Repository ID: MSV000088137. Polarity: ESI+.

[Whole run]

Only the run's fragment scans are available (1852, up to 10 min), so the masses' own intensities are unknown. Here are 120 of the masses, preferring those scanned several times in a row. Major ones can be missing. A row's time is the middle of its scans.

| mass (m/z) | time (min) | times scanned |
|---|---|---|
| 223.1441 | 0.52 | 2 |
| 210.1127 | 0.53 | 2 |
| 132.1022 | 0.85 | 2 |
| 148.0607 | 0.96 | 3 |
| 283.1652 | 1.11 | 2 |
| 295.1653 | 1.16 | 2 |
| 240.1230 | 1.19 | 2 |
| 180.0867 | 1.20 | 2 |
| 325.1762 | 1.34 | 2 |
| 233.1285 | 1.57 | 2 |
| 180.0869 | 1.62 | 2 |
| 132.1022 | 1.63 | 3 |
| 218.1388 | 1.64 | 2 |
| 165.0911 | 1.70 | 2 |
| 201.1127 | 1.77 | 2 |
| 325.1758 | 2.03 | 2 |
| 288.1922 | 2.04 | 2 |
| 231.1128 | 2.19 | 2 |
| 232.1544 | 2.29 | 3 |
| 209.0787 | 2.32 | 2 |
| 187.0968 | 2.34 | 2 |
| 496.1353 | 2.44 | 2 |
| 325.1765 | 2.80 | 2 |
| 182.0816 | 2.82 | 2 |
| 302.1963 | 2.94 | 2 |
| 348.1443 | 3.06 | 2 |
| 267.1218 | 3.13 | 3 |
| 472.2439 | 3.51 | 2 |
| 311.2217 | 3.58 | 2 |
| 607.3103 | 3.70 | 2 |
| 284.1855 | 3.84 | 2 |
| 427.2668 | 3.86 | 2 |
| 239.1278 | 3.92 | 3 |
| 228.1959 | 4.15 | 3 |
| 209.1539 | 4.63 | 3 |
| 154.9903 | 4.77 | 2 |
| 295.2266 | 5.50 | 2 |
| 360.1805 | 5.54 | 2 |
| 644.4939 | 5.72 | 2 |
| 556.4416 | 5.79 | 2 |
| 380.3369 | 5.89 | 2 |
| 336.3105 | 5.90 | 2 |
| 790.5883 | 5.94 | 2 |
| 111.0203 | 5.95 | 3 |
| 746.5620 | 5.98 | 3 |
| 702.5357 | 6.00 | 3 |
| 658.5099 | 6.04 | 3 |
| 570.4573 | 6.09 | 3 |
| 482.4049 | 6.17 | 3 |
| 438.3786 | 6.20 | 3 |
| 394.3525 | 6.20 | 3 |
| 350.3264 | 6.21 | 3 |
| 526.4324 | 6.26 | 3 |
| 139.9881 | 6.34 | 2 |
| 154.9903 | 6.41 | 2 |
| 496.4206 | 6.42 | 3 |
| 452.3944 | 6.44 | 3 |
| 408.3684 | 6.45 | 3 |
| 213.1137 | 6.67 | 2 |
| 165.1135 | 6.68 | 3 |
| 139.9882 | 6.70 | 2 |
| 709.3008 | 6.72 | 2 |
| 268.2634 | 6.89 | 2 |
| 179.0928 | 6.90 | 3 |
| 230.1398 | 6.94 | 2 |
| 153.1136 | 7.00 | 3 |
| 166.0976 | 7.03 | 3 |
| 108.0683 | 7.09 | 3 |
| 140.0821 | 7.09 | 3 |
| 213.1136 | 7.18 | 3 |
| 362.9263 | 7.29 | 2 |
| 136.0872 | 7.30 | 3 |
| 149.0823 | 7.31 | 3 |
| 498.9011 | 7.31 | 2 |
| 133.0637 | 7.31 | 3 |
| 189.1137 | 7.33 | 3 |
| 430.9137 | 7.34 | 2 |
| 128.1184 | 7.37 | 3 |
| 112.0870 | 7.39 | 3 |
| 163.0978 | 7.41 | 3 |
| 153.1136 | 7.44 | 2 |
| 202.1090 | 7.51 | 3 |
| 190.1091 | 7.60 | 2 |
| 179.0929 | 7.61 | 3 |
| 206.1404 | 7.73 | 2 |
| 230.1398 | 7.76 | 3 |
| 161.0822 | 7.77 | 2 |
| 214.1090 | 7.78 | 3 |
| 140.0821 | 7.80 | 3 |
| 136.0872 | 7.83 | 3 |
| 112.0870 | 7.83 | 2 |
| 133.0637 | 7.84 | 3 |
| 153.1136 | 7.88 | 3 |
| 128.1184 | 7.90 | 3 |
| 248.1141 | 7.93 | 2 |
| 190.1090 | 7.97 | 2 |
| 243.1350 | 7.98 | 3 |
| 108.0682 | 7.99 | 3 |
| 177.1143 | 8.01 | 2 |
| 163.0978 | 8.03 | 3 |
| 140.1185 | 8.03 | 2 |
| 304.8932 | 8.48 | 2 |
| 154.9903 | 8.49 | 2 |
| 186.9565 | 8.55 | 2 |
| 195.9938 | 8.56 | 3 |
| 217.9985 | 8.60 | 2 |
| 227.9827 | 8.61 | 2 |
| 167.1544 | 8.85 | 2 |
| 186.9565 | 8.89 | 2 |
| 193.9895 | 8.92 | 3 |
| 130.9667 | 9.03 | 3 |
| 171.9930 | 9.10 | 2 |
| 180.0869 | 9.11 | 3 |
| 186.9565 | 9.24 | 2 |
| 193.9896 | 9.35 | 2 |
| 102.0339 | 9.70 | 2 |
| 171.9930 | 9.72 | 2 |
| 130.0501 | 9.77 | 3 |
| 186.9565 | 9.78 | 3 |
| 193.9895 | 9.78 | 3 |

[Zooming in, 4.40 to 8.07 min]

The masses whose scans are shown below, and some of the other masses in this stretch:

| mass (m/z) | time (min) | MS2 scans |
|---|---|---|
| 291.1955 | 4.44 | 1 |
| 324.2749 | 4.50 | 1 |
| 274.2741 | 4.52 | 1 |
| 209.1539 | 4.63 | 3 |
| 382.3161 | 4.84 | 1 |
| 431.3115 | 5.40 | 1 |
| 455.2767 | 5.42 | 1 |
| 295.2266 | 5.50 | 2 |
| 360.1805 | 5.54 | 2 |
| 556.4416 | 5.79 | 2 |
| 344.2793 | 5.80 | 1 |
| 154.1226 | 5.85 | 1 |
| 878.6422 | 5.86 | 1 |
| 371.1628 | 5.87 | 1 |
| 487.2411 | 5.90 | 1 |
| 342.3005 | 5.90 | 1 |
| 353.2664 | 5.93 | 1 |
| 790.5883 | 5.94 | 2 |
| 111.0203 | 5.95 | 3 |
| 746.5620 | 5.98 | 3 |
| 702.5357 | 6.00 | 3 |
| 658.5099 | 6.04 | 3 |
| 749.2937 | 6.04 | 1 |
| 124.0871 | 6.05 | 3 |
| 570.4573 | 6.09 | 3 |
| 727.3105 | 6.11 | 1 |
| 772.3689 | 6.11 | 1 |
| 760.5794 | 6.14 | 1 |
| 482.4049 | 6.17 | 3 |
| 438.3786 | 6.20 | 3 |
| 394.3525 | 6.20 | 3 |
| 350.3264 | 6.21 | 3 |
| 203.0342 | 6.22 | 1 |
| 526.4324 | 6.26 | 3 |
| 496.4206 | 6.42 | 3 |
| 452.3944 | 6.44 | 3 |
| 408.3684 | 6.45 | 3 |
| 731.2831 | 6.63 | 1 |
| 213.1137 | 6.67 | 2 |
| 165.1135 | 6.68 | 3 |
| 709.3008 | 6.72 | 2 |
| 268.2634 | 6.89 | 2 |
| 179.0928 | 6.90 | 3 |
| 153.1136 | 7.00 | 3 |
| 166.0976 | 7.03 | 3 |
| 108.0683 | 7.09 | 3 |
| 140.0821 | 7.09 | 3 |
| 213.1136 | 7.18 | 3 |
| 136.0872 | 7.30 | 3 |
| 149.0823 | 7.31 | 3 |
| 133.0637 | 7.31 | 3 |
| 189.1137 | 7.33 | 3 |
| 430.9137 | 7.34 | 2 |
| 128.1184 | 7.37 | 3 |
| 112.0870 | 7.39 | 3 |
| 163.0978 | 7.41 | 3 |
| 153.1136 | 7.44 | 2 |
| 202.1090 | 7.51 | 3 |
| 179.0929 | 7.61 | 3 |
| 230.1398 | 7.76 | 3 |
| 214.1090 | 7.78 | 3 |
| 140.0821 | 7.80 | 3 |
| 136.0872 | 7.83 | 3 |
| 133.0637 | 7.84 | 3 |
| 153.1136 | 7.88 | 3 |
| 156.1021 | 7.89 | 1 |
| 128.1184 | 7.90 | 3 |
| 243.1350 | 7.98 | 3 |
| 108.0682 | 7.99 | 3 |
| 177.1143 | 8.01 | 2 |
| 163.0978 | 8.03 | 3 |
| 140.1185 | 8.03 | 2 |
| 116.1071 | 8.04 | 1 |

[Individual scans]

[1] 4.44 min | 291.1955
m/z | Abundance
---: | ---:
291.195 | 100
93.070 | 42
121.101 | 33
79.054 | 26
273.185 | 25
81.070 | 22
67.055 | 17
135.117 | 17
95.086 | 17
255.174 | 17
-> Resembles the [M+H]+ spectrum of FA 18:4;O (m/z 293.2111); the precursor differs by -H2. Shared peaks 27, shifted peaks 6. Formula C18H26O3, [M+H]+. Suggests two fewer hydrogens (one more ring or double bond). Treat the relationship as a lead only.
Peak assignments: 67.055 C5H7+; 79.054 C6H7+; 81.070 C6H9+; 93.070 C7H9+; 95.086 C7H11+; 121.101 C9H13+; 135.117 C10H15+; 255.174 C18H23O+; 273.185 C18H25O2+; 291.195 precursor

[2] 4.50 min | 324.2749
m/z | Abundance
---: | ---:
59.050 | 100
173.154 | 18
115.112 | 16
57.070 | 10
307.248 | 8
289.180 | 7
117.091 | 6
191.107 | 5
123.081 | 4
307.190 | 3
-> Ion C16H38NO5+, likely [M+NH4]+ of C16H34O5; structure open. Estimated probability 0.98. Likely class: Organooxygen compounds.
Peak assignments: 57.070 C4H9+; 59.050 C3H7O+; 115.112 C7H15O+; 117.091 C6H13O2+; 173.154 C10H21O2+; 307.248 C16H35O5+

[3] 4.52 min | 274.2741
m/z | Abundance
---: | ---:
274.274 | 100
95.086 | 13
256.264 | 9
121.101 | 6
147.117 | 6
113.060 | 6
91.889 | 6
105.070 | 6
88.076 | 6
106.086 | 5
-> Best ion formula, uncertain: C16H36NO2+. Estimated probability 0.89.
Peak assignments: 88.076 C4H10NO+; 95.086 C7H11+; 106.086 C4H12NO2+; 121.101 C9H13+; 256.264 C16H34NO+; 274.274 precursor

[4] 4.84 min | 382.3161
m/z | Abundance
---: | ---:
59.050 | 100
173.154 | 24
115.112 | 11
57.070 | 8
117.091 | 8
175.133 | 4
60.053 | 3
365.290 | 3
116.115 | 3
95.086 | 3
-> Ion C19H44NO6+, likely [M+NH4]+ of C19H40O6; structure open. Estimated probability 0.97. Likely class: Organooxygen compounds.
Structure candidates for C19H40O6 [M+NH4]+, most likely first: 5,8,11,14-tetramethyl-4,7,10,13,16-pentaoxaicosan-2-ol, CCCCOCC(C)OCC(C)OCC(C)OCC(C)OCC(C)O (0.21); CCCCOC(C)COC(C)COC(C)COC(C)COC(C)CO (0.10); CC(C)COC(C)COC(C)COC(C)COC(C)COC(C)CO (0.06); something else (0.63)
Peak assignments: 57.070 C4H9+; 59.050 C3H7O+; 115.112 C7H15O+; 117.091 C6H13O2+; 173.154 C10H21O2+

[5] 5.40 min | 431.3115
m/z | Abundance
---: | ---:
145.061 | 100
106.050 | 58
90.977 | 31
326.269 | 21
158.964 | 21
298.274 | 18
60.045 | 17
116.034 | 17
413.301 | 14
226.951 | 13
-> Ion C22H43N2O6+, likely [M+H]+ of C22H42N2O6; structure open. Estimated probability 0.98. Likely class: Carboxylic acids and derivatives.
Peak assignments: 60.045 C2H6NO+; 106.050 C3H8NO3+; 116.034 C4H6NO3+; 145.061 C5H9N2O3+; 298.274 C18H36NO2+; 326.269 C19H36NO3+; 413.301 C22H41N2O5+

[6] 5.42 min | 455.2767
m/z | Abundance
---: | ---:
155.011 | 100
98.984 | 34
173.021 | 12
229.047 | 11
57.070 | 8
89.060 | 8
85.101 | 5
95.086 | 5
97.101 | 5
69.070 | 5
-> Composition C21H44O8P+; not identified further. Estimated probability 0.98. Likely class: Glycerophospholipids.
Peak assignments: 57.070 C4H9+; 69.070 C5H9+; 85.101 C6H13+; 89.060 C4H9O2+; 95.086 C7H11+; 97.101 C7H13+; 98.984 H4O4P+; 155.011 C3H8O5P+; 173.021 C3H10O6P+; 229.047 C6H14O7P+

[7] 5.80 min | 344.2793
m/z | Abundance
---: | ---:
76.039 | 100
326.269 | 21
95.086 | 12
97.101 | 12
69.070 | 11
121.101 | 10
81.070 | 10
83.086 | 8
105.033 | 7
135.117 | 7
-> Composition C19H38NO4+; not identified further. Estimated probability 1.00. Likely class: Carboxylic acids and derivatives.
Peak assignments: 69.070 C5H9+; 76.039 C2H6NO2+; 81.070 C6H9+; 83.086 C6H11+; 95.086 C7H11+; 97.101 C7H13+; 105.033 C7H5O+; 121.101 C9H13+; 135.117 C10H15+; 326.269 C19H36NO3+

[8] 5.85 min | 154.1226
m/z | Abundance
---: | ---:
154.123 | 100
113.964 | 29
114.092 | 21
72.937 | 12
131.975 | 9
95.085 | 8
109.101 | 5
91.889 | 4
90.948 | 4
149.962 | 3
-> Best ion formula, uncertain: C9H16NO+.

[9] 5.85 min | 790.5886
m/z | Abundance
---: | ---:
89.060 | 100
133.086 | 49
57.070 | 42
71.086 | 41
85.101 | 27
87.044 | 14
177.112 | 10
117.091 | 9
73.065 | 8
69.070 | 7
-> Ion C39H84NO14+, likely [M+NH4]+ of C39H80O14; structure open. Estimated probability 0.90. Likely class: Organooxygen compounds.
Structure candidates for C39H80O14 [M+NH4]+, most likely first: CCCCCCCCCCCCCOCCOCCOCCOCCOCCOCCOCCOCCOCCOCCOCCOCCOCCO (0.26); CC(C)CCCCCCCCCCOCCOCCOCCOCCOCCOCCOCCOCCOCCOCCOCCOCCOCCO (0.05); something else (0.69)
Peak assignments: 57.070 C4H9+; 69.070 C5H9+; 71.086 C5H11+; 73.065 C4H9O+; 85.101 C6H13+; 87.044 C4H7O2+; 89.060 C4H9O2+; 117.091 C6H13O2+; 133.086 C6H13O3+; 177.112 C8H17O4+

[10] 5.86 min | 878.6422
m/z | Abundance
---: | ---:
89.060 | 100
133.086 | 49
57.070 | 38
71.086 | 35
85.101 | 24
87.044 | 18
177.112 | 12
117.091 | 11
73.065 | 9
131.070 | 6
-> [M+NH4]+ of C43H88O16; a weak lead is CCCCCCCCCCCCCOCCOCCOCCOCCOCCOCCOCCOCCOCCOCCOCCOCCOCCOCCOCCO or something close to it. Estimated probability 0.51. Likely class: Organooxygen compounds.
Structure candidates for C43H88O16 [M+NH4]+, most likely first: CCCCCCCCCCCCCOCCOCCOCCOCCOCCOCCOCCOCCOCCOCCOCCOCCOCCOCCOCCO (0.28); CC(C)CCCCCCCCCCOCCOCCOCCOCCOCCOCCOCCOCCOCCOCCOCCOCCOCCOCCOCCO (0.07); something else (0.65)
Peak assignments: 57.070 C4H9+; 71.086 C5H11+; 73.065 C4H9O+; 85.101 C6H13+; 87.044 C4H7O2+; 89.060 C4H9O2+; 117.091 C6H13O2+; 131.070 C6H11O3+; 133.086 C6H13O3+; 177.112 C8H17O4+

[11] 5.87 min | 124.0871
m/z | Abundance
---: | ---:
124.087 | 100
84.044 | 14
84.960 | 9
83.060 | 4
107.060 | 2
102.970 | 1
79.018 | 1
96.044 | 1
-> Best ion formula, uncertain: C6H10N3+.

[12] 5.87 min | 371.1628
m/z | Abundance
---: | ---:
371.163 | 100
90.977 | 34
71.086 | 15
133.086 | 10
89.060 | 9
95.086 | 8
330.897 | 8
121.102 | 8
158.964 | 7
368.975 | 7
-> Best ion formula, uncertain: C25H23O3+. May be an in-source fragment.

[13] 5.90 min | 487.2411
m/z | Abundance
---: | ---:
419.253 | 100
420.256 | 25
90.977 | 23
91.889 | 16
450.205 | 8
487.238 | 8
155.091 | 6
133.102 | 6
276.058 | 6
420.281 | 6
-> Small ions: 133.102 C10H13+.

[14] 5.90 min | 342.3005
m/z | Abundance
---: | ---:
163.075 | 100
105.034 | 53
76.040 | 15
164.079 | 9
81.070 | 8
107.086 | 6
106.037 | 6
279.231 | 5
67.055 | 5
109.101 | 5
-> Best ion formula, uncertain: C20H40NO3+.

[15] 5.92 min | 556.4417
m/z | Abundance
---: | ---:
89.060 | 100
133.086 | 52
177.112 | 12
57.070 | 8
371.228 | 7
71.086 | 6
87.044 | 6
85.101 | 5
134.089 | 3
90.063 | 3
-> Likely Octaethylene glycol monododecyl ether, CCCCCCCCCCCCOCCOCCOCCOCCOCCOCCOCCOCCO or a close isomer (C28H58O9, [M+NH4]+). Estimated probability 0.73. Likely class: Organooxygen compounds.
Peak assignments: 57.070 C4H9+; 71.086 C5H11+; 85.101 C6H13+; 87.044 C4H7O2+; 89.060 C4H9O2+; 133.086 C6H13O3+; 177.112 C8H17O4+; 371.228 C16H35O9+

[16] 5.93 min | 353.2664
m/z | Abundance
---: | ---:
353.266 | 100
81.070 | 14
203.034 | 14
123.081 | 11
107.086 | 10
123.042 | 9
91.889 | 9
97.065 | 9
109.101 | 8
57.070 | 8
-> Ion C19H38NaO4+, likely [M+Na]+ of C19H38O4; structure open. Another ion of the same compound would help confirm this. Estimated probability 0.91.
Peak assignments: 57.070 C4H9+; 81.070 C6H9+; 97.065 C6H9O+; 107.086 C8H11+; 109.101 C8H13+; 123.042 C5H8NaO2+; 123.081 C8H11O+; 353.266 precursor

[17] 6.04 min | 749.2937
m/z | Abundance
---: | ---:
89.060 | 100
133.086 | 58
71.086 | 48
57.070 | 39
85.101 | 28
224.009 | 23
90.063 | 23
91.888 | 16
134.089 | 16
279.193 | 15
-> Ion C42H46NaO11+, likely [M+Na]+ of C42H46O11; structure open. Estimated probability 0.78. Likely class: Coumarins and derivatives. Another ion of the same compound would help confirm this.
Peak assignments: 57.070 C4H9+; 71.086 C5H11+; 85.101 C6H13+; 279.193 C15H28NaO3+

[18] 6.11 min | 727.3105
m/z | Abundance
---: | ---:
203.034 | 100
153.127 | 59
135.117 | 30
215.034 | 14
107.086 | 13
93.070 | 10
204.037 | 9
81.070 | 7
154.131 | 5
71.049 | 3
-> Elutes with scan 17, and together they fit one molecule, C42H46O11, as [M+Na]+ there and [M+H]+ here. The ion is then C42H47O11+.
Peak assignments: 81.070 C6H9+; 93.070 C7H9+; 107.086 C8H11+; 135.117 C10H15+; 153.127 C10H17O+; 203.034 C11H7O4+; 215.034 C12H7O4+

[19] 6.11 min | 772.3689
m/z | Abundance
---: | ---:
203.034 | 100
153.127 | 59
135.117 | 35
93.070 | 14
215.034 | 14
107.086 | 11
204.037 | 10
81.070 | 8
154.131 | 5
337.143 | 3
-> Small ions: 153.127 C10H17O+, 135.117 C10H15+, 107.086 C8H11+, 93.070 C7H9+, 81.070 C6H9+.

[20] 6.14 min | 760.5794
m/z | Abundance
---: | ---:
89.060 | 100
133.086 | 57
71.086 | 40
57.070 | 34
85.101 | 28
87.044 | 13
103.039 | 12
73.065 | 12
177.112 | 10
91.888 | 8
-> Ion C38H82NO13+, likely [M+NH4]+ of C38H78O13; structure open. Estimated probability 0.95. Likely class: Organooxygen compounds.
Structure candidates for C38H78O13 [M+NH4]+, most likely first: CCCCCCCCCCCCCCOCCOCCOCCOCCOCCOCCOCCOCCOCCOCCOCCOCCO (0.52); something else (0.48)
Peak assignments: 57.070 C4H9+; 71.086 C5H11+; 73.065 C4H9O+; 85.101 C6H13+; 87.044 C4H7O2+; 89.060 C4H9O2+; 103.039 C4H7O3+; 133.086 C6H13O3+; 177.112 C8H17O4+

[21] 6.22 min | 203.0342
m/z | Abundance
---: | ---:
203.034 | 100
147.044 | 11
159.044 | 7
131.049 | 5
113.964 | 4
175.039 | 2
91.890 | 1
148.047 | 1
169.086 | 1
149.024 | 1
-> Ion C11H7O4+, likely [M+H]+ of C11H6O4; structure open. Estimated probability 0.94. Likely class: Coumarins and derivatives.
Peak assignments: 131.049 C9H7O+; 147.044 C9H7O2+; 149.024 C8H5O3+; 159.044 C10H7O2+; 175.039 C10H7O3+; 203.034 precursor

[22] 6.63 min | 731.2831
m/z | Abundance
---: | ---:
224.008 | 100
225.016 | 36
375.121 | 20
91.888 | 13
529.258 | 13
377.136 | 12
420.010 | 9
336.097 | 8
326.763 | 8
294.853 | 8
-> Best ion formula, uncertain: C42H44NaO10+. Estimated probability 0.83. Likely class: Coumarins and derivatives.
Structure candidates for C42H44O10 [M+Na]+, most likely first: C=C(C)C(CCC(C)=CCOc1c2ccoc2cc2oc(=O)ccc12)OC(C)(C)C(O)CCC(C)=CCOc1c2ccoc2cc2oc(=O)ccc12 (0.21); CC(=CCOc1c2c(cc3occc13)OC1(C=C2)OC(CCC(C)=CCOc2c3ccoc3cc3oc(=O)ccc23)C(C)(C)O1)CCC1OC1(C)C (0.17); CC(=CCOC1=CC2(Oc3cc4occc4cc31)OC(CCC(C)=CCOc1c3ccoc3cc3oc(=O)ccc13)C(C)(C)O2)CCC1OC1(C)C (0.07); something else (0.55)
Peak assignments: 225.016 C11H6NaO4+; 375.121 C21H20NaO5+; 377.136 C21H22NaO5+

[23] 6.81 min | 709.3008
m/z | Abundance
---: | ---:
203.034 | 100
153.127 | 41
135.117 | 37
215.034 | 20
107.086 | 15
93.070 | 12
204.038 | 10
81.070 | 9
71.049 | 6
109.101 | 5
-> Composition C42H45O10+; not identified further. Estimated probability 0.97.
Structure candidates, most likely first: Epoxybergamottin, CC(=CCOc1c2ccoc2cc2oc(=O)ccc12)CCC1OC1(C)C as [2M+H]+ (0.25); Lansiumarin C, C=C(C)C(O)CCC(C)=CCOc1c2occc2cc2ccc(=O)oc12 as [2M+H]+ (0.13); C=C(C)C(CCC(C)=CCOc1c2ccoc2cc2oc(=O)ccc12)OC(C)(C)C(O)CCC(C)=CCOc1c2ccoc2cc2oc(=O)ccc12 as [M+H]+ (0.10); CC(=CCOc1c2c(cc3occc13)OC1(C=C2)OC(CCC(C)=CCOc2c3ccoc3cc3oc(=O)ccc23)C(C)(C)O1)CCC1OC1(C)C as [M+H]+ (0.06); CC(=CCOc1c2occc2cc2ccc(=O)oc12)CCC1OC1(C)C as [2M+H]+ (0.06); something else (0.40)
Peak assignments: 71.049 C4H7O+; 81.070 C6H9+; 93.070 C7H9+; 107.086 C8H11+; 109.101 C8H13+; 135.117 C10H15+; 153.127 C10H17O+; 203.034 C11H7O4+; 215.034 C12H7O4+

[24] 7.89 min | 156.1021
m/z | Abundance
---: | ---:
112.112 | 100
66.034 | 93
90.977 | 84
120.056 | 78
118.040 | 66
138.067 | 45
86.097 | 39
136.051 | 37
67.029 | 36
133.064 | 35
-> Ion C8H14NO2+, likely [M+H]+ of C8H13NO2; structure open.

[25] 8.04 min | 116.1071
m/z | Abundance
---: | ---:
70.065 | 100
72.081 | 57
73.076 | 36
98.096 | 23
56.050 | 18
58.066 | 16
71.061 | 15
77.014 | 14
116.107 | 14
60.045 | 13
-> Composition C6H14NO+; not identified further. Estimated probability 1.00.
Peak assignments: 56.050 C3H6N+; 58.066 C3H8N+; 60.045 C2H6NO+; 70.065 C4H8N+; 72.081 C4H10N+; 98.096 C6H12N+; 116.107 precursor

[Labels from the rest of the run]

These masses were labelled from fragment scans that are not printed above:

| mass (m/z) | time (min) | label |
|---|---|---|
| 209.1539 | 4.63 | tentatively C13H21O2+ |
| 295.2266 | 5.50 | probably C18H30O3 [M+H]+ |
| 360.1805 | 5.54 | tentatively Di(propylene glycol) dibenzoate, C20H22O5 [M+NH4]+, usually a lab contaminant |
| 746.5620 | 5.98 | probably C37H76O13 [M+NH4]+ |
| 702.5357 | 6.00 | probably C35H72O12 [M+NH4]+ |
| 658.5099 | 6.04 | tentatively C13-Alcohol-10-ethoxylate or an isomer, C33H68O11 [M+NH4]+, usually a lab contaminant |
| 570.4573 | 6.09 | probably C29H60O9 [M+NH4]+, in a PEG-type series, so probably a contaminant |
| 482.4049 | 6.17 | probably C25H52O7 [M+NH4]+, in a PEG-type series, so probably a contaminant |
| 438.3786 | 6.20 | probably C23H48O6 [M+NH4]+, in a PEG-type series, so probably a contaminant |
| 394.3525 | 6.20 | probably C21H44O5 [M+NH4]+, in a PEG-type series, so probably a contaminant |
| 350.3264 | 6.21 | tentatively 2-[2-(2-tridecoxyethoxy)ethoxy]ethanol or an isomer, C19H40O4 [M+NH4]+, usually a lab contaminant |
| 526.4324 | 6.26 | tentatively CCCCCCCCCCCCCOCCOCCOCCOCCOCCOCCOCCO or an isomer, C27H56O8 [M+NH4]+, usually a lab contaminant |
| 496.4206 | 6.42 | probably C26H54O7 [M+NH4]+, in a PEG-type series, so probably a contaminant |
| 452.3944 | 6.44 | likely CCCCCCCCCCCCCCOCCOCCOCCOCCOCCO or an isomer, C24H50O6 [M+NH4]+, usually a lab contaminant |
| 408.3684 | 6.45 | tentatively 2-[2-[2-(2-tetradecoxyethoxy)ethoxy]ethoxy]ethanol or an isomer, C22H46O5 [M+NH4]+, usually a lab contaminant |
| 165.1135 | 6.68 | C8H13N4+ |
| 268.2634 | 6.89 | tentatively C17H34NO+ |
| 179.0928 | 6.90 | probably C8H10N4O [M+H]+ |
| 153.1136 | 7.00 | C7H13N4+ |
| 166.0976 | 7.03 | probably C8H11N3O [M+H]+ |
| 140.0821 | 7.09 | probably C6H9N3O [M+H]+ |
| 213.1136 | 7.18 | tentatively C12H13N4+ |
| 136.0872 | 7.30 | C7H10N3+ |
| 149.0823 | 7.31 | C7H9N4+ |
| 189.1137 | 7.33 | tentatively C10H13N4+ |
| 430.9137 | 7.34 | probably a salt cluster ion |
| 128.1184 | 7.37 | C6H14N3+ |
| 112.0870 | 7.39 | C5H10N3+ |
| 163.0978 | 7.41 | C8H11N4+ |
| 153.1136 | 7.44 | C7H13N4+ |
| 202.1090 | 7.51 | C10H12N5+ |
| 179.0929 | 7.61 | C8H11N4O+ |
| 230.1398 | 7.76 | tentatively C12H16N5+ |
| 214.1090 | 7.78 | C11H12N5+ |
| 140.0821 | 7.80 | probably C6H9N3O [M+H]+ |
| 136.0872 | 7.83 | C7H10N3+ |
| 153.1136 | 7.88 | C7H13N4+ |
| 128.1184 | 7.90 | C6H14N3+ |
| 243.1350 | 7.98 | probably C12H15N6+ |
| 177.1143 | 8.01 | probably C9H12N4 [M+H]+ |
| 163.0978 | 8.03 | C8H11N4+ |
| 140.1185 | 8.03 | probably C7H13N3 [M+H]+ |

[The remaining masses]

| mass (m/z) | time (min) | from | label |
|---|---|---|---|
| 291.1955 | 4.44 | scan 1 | probably C18H26O3 [M+H]+ |
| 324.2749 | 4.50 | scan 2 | probably C16H34O5 [M+NH4]+ |
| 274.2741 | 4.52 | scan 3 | tentatively C16H36NO2+ |
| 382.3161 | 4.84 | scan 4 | probably C19H40O6 [M+NH4]+ |
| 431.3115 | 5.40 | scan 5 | probably C22H42N2O6 [M+H]+ |
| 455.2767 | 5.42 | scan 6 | C21H44O8P+ |
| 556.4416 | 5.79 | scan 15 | likely Octaethylene glycol monododecyl ether or an isomer, C28H58O9 [M+NH4]+, usually a lab contaminant |
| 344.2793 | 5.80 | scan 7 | C19H38NO4+ |
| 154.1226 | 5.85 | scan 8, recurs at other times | tentatively C9H16NO+ (perhaps background, or a peak's tail) |
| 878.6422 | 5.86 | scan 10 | tentatively CCCCCCCCCCCCCOCCOCCOCCOCCOCCOCCOCCOCCOCCOCCOCCOCCOCCOCCOCCO or an isomer, C43H88O16 [M+NH4]+, usually a lab contaminant |
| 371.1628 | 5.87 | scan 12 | tentatively C25H23O3+ |
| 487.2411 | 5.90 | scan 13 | no label |
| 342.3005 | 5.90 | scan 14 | tentatively C20H40NO3+ |
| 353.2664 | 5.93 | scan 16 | probably C19H38O4 [M+Na]+ |
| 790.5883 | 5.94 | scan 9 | probably C39H80O14 [M+NH4]+ |
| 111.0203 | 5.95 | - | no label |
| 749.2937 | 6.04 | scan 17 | probably C42H46O11 [M+Na]+ |
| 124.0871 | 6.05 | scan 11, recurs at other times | tentatively C6H10N3+ (perhaps background, or a peak's tail) |
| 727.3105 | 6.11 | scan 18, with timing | probably [M+H]+ of the molecule that gives 749.2937 (C42H46O11) |
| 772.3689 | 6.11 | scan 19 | no label |
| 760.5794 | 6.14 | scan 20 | probably C38H78O13 [M+NH4]+ |
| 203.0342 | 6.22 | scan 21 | probably C11H6O4 [M+H]+ |
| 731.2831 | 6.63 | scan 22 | tentatively C42H44NaO10+ |
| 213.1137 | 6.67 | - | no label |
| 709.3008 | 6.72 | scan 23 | C42H45O10+ |
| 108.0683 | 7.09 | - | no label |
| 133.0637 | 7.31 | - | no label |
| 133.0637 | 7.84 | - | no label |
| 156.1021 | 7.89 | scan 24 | probably C8H13NO2 [M+H]+ |
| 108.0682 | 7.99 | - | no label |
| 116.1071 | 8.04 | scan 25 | C6H14NO+ |

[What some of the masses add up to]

- At 6.04 min, 2 masses probably come from one molecule, C42H46O11: 749.2937 [M+Na]+ and 727.3105 [M+H]+.